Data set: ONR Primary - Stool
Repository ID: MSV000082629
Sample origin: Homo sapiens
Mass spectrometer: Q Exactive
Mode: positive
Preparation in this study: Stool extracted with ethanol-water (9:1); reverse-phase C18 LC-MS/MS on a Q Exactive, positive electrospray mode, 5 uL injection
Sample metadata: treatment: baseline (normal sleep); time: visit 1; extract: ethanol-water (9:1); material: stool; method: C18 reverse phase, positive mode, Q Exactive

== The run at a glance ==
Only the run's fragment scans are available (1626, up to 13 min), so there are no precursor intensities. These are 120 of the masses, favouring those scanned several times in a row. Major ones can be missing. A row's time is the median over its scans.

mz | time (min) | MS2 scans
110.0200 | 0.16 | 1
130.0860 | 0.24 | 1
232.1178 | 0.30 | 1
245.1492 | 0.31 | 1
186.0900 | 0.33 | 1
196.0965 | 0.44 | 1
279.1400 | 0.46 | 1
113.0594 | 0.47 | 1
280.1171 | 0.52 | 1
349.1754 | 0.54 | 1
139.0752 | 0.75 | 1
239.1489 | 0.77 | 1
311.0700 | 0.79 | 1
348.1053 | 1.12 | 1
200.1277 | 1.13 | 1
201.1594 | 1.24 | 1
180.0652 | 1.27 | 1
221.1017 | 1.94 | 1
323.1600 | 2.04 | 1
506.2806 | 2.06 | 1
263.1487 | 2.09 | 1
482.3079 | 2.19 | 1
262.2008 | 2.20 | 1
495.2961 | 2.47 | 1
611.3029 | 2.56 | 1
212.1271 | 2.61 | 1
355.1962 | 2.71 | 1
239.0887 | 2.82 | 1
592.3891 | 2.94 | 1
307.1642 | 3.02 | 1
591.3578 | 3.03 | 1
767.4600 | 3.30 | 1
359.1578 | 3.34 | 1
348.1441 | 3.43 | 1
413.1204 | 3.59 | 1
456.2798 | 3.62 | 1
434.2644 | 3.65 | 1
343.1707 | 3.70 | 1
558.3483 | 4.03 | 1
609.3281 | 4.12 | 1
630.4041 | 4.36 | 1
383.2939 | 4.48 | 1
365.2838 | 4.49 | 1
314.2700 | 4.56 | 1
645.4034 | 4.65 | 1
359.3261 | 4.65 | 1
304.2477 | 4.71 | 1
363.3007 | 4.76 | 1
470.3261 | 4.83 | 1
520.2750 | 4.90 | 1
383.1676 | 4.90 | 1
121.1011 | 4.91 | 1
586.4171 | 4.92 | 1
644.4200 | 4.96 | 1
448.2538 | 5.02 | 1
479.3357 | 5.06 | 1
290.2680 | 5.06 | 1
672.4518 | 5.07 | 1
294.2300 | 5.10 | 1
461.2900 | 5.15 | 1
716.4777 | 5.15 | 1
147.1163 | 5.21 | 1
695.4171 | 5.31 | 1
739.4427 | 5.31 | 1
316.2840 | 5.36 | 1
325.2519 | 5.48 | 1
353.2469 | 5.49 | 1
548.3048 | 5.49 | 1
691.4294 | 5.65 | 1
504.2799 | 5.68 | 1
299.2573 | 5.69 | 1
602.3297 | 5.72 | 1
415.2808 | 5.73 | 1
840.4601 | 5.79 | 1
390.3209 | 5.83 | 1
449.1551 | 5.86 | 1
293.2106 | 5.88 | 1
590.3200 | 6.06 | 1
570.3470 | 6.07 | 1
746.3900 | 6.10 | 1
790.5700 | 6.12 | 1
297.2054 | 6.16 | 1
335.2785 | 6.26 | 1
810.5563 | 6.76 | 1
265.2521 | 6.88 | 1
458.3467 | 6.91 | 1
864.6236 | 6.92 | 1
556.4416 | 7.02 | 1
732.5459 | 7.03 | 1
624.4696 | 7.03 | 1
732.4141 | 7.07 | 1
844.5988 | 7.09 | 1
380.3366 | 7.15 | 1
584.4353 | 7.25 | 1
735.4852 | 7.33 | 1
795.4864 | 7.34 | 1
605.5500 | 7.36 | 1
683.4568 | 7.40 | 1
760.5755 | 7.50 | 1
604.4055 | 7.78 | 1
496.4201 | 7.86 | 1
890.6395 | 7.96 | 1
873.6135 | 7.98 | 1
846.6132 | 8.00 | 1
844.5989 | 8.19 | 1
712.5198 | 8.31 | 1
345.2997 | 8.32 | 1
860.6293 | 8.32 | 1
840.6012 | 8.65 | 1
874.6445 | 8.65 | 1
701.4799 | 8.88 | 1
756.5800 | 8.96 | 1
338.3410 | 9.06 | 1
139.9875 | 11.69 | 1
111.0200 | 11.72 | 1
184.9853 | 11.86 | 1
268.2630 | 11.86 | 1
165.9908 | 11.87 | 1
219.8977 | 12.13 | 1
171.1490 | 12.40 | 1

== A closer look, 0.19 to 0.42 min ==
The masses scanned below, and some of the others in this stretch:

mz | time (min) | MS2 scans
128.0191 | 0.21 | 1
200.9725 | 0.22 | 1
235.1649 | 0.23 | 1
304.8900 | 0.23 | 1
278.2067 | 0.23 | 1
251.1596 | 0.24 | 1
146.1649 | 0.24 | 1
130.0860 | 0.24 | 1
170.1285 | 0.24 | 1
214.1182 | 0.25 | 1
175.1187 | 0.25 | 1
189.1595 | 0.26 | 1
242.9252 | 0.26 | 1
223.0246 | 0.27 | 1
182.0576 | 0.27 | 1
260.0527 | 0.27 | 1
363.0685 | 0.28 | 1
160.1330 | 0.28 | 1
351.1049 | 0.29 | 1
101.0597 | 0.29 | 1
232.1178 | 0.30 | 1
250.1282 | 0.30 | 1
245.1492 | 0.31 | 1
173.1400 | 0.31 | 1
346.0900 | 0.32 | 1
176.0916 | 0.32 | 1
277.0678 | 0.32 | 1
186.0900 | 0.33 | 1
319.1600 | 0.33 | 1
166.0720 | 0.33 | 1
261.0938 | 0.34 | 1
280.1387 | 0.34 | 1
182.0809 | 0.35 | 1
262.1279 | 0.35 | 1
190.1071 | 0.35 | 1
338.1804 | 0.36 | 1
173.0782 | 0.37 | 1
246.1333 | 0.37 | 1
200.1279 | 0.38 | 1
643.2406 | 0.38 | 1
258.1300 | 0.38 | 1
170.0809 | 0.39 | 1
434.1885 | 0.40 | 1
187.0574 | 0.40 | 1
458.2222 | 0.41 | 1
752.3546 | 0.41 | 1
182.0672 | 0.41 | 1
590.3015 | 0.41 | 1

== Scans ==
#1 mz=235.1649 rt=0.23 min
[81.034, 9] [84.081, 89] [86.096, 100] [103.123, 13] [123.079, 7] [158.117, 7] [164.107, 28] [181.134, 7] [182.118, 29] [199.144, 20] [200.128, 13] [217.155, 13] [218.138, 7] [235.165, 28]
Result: Fragment formulas: 182.118 C10H16NO2+, 164.107 C10H14NO+, 86.096 C5H12N+, 84.081 C5H10N+. C10H23N2O4+; most likely C10H22N2O4 as [M+H]+. No structure assigned. Estimated probability 0.97. Class: Organooxygen compounds.
Structure candidates for C10H22N2O4 [M+H]+, most likely first: 1-(5-aminopentylamino)-3,4,5-trihydroxypentan-2-one, NCCCCCNCC(=O)C(O)C(O)CO (39%); NCCCCCNCC1OC(O)C(O)C1O (in silico) (3%); not listed (58%)

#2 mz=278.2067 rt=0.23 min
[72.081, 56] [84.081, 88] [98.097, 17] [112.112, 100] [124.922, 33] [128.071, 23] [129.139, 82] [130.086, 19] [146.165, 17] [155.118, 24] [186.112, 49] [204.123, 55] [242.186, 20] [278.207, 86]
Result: C12H28N3O4+; most likely C12H27N3O4 as [M+H]+. No structure assigned. Estimated probability 0.93.

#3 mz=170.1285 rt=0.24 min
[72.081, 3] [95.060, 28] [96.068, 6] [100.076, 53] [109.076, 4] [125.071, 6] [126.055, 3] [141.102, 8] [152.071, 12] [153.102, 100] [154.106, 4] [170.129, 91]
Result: Peaks explained: 153.102 C8H13N2O+, 100.076 C5H10NO+, 95.060 C5H7N2+. Tentative composition C8H16N3O+. Estimated probability 0.80.

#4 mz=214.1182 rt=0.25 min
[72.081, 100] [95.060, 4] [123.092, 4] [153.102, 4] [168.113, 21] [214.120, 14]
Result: Composition C9H16N3O3+; not identified further. Estimated probability 0.99.

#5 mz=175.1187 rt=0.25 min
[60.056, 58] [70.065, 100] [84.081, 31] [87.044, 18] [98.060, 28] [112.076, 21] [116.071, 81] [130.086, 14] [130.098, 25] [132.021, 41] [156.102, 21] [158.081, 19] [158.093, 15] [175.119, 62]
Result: Composition C6H15N4O2+; not identified further. Estimated probability 1.00.

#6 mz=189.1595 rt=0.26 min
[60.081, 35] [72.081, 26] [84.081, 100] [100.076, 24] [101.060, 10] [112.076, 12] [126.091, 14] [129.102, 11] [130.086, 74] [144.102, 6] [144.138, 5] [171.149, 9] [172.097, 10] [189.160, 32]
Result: Composition C9H21N2O2+; not identified further. Estimated probability 1.00.

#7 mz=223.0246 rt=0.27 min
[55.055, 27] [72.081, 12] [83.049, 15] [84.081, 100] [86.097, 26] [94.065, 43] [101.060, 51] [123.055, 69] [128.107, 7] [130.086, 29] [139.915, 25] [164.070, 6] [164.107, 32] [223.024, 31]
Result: No annotation.

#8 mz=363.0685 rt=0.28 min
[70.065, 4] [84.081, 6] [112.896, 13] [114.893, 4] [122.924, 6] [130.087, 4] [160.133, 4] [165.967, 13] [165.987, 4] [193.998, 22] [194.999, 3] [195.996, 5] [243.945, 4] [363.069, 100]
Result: Fragments with one fitting formula: 160.133 C8H18NO2+, 84.081 C5H10N+, 70.065 C4H8N+.

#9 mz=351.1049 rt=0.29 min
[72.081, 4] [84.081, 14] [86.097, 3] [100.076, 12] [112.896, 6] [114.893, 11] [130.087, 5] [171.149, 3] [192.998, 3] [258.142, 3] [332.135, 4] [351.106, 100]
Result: Fragments with one fitting formula: 171.149 C9H19N2O+, 100.076 C5H10NO+, 86.097 C5H12N+, 84.081 C5H10N+, 72.081 C4H10N+.

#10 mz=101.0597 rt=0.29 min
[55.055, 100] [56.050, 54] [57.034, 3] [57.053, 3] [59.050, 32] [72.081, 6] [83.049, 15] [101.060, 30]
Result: Composition C5H9O2+; not identified further. Estimated probability 1.00.

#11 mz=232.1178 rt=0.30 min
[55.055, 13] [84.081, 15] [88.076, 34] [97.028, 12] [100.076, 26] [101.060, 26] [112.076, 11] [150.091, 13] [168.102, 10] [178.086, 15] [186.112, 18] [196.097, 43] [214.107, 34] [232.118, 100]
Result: Composition C10H18NO5+; not identified further. Estimated probability 0.99.

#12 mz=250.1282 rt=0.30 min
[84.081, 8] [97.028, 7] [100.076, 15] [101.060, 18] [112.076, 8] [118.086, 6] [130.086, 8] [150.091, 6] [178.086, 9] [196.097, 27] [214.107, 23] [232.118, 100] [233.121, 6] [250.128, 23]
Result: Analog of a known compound (CC(CO)NC(C=O)C(O)C(O)C(O)CO); mass difference +12.0000, +C. So [M+H]+ of C10H19NO6. The link is tentative.

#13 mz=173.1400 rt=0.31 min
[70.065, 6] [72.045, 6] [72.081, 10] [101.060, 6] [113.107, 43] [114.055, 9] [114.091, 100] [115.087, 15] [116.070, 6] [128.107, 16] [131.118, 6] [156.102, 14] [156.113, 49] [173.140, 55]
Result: Peaks explained: 156.113 C7H14N3O+, 114.091 C6H12NO+, 113.107 C6H13N2+. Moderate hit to Acetylagmatine, CC(=O)NCCCCN=C(N)N; C7H16N4O as [M+H]+. The formula is firmer than the structure.

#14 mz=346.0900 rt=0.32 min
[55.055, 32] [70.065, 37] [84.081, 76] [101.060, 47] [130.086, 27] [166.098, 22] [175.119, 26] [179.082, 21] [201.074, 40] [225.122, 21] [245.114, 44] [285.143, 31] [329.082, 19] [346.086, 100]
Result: Fragments with one fitting formula: 130.086 C6H12NO2+, 101.060 C5H9O2+, 84.081 C5H10N+, 70.065 C4H8N+, 55.055 C4H7+.

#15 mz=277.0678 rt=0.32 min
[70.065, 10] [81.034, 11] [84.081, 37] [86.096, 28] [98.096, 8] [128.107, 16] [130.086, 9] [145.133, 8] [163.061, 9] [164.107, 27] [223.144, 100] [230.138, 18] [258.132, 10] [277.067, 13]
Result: Fragments with one fitting formula: 128.107 C7H14NO+, 86.096 C5H12N+, 84.081 C5H10N+, 81.034 C5H5O+, 70.065 C4H8N+.

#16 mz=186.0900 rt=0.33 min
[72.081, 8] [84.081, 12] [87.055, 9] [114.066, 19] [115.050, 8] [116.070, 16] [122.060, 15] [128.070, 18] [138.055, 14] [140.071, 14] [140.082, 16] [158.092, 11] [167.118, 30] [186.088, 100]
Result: Fragments with one fitting formula: 122.060 C7H8NO+, 84.081 C5H10N+, 72.081 C4H10N+.

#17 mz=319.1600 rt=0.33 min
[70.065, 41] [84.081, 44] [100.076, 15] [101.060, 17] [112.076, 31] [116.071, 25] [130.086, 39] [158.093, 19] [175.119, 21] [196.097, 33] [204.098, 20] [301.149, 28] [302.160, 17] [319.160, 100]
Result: Neutral losses: H2O to 301.149. Tentative composition C12H23N4O6+. A better scan would help confirm this. Estimated probability 0.74.

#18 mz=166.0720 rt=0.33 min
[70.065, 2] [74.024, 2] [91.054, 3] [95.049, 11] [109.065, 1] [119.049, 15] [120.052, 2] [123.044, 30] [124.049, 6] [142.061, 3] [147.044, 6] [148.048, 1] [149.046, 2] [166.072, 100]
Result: Tentative composition C6H8N5O+.

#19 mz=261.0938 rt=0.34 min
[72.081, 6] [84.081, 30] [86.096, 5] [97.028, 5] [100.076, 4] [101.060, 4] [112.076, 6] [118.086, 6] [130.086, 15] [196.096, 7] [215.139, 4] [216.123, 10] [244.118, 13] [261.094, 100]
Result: Fragments with one fitting formula: 130.086 C6H12NO2+, 118.086 C5H12NO2+, 112.076 C6H10NO+, 100.076 C5H10NO+, 97.028 C5H5O2+.

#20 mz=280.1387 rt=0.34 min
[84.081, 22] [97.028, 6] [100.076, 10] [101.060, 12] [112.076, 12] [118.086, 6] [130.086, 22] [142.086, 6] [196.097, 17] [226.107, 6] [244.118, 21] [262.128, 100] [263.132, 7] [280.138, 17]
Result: Fragments: 262.128 C11H20NO6+, 244.118 C11H18NO5+, 130.086 C6H12NO2+, 84.081 C5H10N+. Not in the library, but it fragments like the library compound (CC(CO)NC(C=O)C(O)C(O)C(O)CO) offset by +42.0106 = +C2H2O. Formula C11H21NO7, [M+H]+. The link is tentative.

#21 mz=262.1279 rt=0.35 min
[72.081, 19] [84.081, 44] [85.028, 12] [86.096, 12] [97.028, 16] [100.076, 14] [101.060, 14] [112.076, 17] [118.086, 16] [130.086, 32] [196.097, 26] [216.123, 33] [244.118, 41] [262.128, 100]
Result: Appears at about the same time as scan 20, and together they fit one molecule, C11H21NO7, as [M+H]+ there and [M+H-H2O]+ here. So this ion is probably C11H20NO6+.

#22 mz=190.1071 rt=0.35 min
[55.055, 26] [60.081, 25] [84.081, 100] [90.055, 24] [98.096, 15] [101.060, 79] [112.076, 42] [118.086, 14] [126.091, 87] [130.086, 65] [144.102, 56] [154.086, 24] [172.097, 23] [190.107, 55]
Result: Fragment formulas: 126.091 C7H12NO+, 84.081 C5H10N+. Composition C8H16NO4+; not identified further. Estimated probability 1.00. Class: Carboxylic acids and derivatives.

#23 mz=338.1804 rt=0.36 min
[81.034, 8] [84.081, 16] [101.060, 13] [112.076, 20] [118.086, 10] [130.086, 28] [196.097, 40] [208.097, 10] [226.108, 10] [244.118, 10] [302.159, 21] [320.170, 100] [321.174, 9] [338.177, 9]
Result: C14H28NO8+; most likely C14H27NO8 as [M+H]+. No structure assigned. Estimated probability 0.95.

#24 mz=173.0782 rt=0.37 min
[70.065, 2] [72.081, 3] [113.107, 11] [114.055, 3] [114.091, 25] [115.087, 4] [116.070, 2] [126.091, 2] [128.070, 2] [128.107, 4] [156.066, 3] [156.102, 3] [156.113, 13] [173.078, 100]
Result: Fragments with one fitting formula: 128.070 C6H10NO2+, 116.070 C5H10NO2+, 115.087 C5H11N2O+, 114.055 C5H8NO2+, 70.065 C4H8N+.

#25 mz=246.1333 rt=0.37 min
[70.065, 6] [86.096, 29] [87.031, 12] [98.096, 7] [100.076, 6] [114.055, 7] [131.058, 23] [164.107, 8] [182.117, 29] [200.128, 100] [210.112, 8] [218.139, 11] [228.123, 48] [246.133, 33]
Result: Composition C11H20NO5+; not identified further. Estimated probability 1.00. Class: Carboxylic acids and derivatives.

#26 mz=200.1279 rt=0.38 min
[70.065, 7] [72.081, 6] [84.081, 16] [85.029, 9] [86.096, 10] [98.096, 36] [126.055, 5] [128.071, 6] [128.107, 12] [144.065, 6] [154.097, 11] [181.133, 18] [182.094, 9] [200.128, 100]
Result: Composition C10H18NO3+; not identified further. Estimated probability 0.99.

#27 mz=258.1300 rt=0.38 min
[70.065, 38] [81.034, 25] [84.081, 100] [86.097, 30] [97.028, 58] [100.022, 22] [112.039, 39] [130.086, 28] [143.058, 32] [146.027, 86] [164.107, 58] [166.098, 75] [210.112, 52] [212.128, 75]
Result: Fragments with one fitting formula: 130.086 C6H12NO2+, 86.097 C5H12N+, 84.081 C5H10N+, 70.065 C4H8N+.

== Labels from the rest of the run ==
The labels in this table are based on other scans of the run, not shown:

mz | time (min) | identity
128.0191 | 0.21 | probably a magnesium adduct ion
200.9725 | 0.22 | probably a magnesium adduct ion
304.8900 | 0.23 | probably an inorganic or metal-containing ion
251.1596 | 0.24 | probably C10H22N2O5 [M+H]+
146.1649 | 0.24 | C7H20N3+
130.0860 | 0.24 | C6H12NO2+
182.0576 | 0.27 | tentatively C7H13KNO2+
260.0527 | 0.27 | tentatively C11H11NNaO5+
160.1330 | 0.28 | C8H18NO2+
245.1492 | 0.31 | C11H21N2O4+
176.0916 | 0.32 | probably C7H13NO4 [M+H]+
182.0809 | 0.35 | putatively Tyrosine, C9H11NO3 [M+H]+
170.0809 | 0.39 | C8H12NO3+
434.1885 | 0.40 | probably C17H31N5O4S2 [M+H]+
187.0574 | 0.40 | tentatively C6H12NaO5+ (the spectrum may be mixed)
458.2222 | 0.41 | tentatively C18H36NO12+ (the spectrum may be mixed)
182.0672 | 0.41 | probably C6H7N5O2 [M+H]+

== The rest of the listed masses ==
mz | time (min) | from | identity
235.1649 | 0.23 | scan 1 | probably C10H22N2O4 [M+H]+
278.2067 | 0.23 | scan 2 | probably C12H27N3O4 [M+H]+
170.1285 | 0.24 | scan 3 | tentatively C8H16N3O+
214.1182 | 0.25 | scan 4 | C9H16N3O3+
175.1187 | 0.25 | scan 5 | C6H15N4O2+
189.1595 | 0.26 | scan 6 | C9H21N2O2+
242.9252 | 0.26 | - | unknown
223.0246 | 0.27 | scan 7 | unknown
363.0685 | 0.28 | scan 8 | unknown
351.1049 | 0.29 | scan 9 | unknown
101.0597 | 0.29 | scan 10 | C5H9O2+
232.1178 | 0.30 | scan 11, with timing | probably [M+H-H2O]+ of the molecule that gives 250.1282 (C10H19NO6)
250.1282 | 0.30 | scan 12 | probably C10H19NO6 [M+H]+
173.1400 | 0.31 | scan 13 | tentatively Acetylagmatine or an isomer, C7H16N4O [M+H]+
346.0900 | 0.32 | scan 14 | unknown
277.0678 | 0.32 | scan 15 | unknown
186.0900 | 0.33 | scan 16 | unknown
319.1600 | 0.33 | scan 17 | tentatively C12H23N4O6+
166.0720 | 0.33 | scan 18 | tentatively C6H8N5O+
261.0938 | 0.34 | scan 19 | unknown
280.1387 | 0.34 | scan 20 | probably C11H21NO7 [M+H]+
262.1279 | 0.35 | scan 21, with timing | probably [M+H-H2O]+ of the molecule that gives 280.1387 (C11H21NO7)
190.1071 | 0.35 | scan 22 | C8H16NO4+
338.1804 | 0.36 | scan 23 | probably C14H27NO8 [M+H]+
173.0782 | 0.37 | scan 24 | unknown
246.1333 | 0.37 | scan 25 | C11H20NO5+
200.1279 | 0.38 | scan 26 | C10H18NO3+
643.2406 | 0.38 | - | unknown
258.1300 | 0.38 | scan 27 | unknown
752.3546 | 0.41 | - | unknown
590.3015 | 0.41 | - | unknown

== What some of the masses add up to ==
- At 0.30 min, 2 masses probably come from one molecule, C10H19NO6: 250.1282 [M+H]+ and 232.1178 [M+H-H2O]+.
- At 0.34 min, 2 masses probably come from one molecule, C11H21NO7: 280.1387 [M+H]+ and 262.1279 [M+H-H2O]+.